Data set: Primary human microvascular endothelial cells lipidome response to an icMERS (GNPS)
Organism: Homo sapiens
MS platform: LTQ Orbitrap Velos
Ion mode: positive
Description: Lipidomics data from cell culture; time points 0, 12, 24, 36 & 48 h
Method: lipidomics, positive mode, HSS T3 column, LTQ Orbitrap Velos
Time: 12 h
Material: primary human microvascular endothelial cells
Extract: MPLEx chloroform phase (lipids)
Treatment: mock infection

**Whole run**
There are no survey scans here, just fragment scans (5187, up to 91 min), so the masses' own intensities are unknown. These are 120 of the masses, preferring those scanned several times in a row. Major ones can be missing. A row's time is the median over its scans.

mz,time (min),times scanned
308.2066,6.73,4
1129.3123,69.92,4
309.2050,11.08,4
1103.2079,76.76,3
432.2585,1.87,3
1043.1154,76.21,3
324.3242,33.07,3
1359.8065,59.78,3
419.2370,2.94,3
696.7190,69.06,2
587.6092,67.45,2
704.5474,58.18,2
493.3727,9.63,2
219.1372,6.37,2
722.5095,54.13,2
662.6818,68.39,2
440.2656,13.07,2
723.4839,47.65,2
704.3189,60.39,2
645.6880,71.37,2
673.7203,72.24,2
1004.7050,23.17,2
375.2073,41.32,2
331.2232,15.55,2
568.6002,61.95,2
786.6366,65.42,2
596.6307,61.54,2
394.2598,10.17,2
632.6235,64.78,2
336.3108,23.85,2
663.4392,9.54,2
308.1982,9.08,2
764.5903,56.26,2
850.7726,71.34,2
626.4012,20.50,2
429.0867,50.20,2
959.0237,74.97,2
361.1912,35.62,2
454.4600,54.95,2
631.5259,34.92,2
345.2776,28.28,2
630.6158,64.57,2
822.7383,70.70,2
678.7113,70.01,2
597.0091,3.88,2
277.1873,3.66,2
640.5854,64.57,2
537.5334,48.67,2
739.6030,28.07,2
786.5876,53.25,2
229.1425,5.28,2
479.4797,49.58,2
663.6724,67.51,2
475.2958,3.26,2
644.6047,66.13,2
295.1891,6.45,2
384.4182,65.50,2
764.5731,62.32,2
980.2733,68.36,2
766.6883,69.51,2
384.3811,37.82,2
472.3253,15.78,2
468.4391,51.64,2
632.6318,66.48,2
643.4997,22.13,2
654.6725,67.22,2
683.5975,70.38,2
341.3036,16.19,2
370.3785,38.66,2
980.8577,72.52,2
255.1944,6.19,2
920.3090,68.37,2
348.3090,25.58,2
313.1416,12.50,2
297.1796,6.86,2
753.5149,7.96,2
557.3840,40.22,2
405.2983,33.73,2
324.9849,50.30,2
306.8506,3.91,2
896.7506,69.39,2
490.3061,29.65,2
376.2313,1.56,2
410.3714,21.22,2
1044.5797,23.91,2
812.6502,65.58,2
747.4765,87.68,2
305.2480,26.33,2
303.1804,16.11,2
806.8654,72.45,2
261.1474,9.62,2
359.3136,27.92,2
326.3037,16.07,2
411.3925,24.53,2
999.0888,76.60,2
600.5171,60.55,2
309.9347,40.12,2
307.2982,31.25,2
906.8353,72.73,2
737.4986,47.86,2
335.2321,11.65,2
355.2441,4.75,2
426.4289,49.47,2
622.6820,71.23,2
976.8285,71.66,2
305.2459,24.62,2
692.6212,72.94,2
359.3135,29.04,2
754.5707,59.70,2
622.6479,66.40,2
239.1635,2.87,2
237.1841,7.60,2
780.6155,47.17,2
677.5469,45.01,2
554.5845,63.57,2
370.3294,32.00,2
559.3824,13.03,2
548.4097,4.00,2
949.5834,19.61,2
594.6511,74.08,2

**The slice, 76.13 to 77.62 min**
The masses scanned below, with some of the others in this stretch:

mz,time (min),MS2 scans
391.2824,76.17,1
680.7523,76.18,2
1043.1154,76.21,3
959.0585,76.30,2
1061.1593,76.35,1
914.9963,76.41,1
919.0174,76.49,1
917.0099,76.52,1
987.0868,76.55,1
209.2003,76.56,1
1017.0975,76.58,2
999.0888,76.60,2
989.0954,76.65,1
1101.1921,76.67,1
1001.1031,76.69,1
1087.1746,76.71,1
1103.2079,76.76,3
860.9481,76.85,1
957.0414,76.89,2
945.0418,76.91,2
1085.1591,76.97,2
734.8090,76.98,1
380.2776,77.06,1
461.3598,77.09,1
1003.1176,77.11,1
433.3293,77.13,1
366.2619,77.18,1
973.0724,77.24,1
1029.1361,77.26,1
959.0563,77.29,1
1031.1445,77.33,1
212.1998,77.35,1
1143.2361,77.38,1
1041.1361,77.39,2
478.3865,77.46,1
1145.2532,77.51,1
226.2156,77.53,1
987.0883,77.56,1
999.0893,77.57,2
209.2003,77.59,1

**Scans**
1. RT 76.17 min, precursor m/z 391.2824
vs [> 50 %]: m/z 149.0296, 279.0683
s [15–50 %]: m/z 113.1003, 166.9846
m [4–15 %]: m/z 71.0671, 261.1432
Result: Ion formula probably C24H39O4+. Much of the strong signal is not assigned to this ion.

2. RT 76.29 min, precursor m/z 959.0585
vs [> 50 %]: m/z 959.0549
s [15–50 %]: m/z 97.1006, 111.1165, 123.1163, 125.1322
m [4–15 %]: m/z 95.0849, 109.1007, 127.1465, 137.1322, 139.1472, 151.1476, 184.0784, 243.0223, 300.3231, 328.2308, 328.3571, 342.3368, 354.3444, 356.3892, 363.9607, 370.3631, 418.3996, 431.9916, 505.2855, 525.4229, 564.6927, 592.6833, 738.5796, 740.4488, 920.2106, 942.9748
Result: Fragments with one fitting formula: 151.1476 C11H19+, 139.1472 C10H19+, 137.1322 C10H17+, 125.1322 C9H17+, 123.1163 C9H15+, 111.1165 C8H15+, 109.1007 C8H13+, 97.1006 C7H13+, 95.0849 C7H11+. No confident formula. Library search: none.

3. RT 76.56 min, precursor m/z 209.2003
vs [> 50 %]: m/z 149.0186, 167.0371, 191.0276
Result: The ion is C13H25N2+. A better scan would help confirm this. Much of the strong signal is not assigned to this ion.

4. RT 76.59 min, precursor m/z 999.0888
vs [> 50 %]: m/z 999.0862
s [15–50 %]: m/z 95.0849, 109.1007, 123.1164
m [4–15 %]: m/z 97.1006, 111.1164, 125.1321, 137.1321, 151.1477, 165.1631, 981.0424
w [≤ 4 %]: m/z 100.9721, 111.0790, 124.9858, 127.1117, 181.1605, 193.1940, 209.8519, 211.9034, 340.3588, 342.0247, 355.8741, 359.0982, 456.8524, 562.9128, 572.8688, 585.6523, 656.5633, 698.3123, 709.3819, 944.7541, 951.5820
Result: Fragments with one fitting formula: 165.1631 C12H21+, 151.1477 C11H19+, 137.1321 C10H17+, 127.1117 C8H15O+, 125.1321 C9H17+, 123.1164 C9H15+, 111.1164 C8H15+, 109.1007 C8H13+, 97.1006 C7H13+, 95.0849 C7H11+. No confident formula. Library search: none.

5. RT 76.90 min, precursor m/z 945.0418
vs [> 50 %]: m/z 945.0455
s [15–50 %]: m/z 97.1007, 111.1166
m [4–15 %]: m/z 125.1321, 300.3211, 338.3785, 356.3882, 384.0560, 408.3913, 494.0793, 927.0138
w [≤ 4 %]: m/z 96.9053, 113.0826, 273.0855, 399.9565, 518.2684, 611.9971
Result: Fragments with one fitting formula: 125.1321 C9H17+, 111.1166 C8H15+, 97.1007 C7H13+. No confident formula. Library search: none.

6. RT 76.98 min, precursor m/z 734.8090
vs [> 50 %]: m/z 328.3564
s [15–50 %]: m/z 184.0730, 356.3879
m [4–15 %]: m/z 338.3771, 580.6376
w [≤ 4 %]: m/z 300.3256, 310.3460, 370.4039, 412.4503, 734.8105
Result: Tentative formulas, best first: C50H104NO+ 0.51. If right, neutral C50H100O, [M+NH4]+. Assuming C50H104NO+: peaks explained: 580.6376 C39H82NO+, 356.3879 C23H50NO+, 338.3771 C23H48N+, 328.3564 C21H46NO+. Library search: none.

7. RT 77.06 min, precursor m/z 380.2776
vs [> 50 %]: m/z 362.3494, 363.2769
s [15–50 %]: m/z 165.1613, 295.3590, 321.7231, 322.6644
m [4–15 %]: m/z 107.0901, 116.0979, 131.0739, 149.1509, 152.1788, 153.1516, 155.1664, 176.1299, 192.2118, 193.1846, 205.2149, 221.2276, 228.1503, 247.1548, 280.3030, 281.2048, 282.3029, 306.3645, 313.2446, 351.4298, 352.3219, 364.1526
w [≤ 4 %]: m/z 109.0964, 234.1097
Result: Ion formula probably C22H38NO4+.

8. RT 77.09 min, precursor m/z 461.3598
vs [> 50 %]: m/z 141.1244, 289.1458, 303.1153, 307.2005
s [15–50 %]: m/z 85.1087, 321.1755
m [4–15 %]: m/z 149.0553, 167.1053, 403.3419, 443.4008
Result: Ion formula probably C29H49O4+. This ion alone may not settle the call. Much of the strong signal is not assigned to this ion.

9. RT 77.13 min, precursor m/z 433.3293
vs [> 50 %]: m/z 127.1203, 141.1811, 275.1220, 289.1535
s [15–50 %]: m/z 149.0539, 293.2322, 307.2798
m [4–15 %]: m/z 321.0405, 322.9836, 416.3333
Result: Ion formula probably C27H45O4+. A better scan would help confirm this. Much of the strong signal is not assigned to this ion.

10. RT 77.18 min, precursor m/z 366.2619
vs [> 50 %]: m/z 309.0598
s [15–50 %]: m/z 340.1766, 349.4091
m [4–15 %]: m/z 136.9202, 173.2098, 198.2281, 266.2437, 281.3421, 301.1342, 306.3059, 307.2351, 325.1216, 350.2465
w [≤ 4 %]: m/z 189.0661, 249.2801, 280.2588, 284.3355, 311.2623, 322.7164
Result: Ion formula probably C21H36NO4+. A better scan would help confirm this. Much of the strong signal is not assigned to this ion.

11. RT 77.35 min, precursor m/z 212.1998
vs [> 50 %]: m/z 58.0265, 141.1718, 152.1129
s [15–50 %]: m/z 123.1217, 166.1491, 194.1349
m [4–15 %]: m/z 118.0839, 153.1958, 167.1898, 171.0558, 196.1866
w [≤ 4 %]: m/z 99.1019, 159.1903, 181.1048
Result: Ion formula probably C13H26NO+. A better scan would help confirm this. Much of the strong signal is not assigned to this ion.

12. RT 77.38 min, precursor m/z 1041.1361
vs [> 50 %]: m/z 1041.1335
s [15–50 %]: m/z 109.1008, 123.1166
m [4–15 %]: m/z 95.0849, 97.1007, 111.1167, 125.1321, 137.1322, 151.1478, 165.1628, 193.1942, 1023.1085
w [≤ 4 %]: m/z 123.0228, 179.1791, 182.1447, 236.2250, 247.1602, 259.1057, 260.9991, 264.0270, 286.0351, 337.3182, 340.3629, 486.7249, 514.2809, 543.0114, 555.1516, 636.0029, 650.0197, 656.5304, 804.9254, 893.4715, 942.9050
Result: Fragments with one fitting formula: 165.1628 C12H21+, 151.1478 C11H19+, 137.1322 C10H17+, 125.1321 C9H17+, 123.1166 C9H15+, 111.1167 C8H15+, 109.1008 C8H13+, 97.1007 C7H13+, 95.0849 C7H11+. No confident formula. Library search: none.

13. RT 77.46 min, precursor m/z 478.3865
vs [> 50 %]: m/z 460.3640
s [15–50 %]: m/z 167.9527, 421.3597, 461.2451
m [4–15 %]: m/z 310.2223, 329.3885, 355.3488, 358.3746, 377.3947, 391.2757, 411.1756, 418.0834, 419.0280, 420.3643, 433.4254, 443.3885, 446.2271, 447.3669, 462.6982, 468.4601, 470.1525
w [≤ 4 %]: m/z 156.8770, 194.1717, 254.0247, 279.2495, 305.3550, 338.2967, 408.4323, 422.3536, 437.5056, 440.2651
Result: Ion formula probably C29H52NO4+. A better scan would help confirm this. Much of the strong signal is not assigned to this ion.

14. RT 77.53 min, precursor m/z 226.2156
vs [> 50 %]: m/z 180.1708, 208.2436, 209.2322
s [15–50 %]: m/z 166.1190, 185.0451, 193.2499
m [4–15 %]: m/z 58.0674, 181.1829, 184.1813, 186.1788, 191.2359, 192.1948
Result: Ion formula probably C14H28NO+. This ion alone may not settle the call. Much of the strong signal is not assigned to this ion.

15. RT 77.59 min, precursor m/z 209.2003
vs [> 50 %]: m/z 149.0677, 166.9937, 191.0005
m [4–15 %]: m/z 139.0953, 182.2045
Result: The ion is C13H25N2+. A better scan would help confirm this. Much of the strong signal is not assigned to this ion.

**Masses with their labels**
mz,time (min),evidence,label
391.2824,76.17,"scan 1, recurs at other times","tentatively C24H39O4+ (the spectrum may be mixed) (perhaps background, or a peak's tail)"
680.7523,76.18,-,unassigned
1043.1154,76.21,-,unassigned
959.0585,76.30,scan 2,unassigned
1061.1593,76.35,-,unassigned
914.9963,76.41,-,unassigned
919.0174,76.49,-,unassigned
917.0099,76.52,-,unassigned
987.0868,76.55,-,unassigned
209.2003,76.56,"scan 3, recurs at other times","probably C13H25N2+ (the spectrum may be mixed) (perhaps background, or a peak's tail)"
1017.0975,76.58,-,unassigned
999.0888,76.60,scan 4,unassigned
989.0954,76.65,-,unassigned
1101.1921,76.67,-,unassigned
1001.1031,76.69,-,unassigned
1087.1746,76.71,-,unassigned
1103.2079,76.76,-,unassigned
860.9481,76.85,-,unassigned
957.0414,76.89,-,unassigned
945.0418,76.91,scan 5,unassigned
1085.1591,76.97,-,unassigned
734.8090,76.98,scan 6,unassigned
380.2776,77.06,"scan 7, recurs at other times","tentatively C22H38NO4+ (perhaps background, or a peak's tail)"
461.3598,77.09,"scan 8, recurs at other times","tentatively C29H49O4+ (the spectrum may be mixed) (perhaps background, or a peak's tail)"
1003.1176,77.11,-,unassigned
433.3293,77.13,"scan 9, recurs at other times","tentatively C27H45O4+ (the spectrum may be mixed) (perhaps background, or a peak's tail)"
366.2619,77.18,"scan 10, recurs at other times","tentatively C21H36NO4+ (the spectrum may be mixed) (perhaps background, or a peak's tail)"
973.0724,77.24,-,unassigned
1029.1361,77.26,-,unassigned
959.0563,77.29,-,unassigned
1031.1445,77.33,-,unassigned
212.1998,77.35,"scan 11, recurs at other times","tentatively C13H26NO+ (the spectrum may be mixed) (perhaps background, or a peak's tail)"
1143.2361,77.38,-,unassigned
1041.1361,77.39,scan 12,unassigned
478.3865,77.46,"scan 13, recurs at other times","tentatively C29H52NO4+ (the spectrum may be mixed) (perhaps background, or a peak's tail)"
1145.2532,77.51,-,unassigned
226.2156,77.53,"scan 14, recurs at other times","tentatively C14H28NO+ (the spectrum may be mixed) (perhaps background, or a peak's tail)"
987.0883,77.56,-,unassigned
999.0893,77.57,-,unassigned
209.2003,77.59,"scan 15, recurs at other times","probably C13H25N2+ (the spectrum may be mixed) (perhaps background, or a peak's tail)"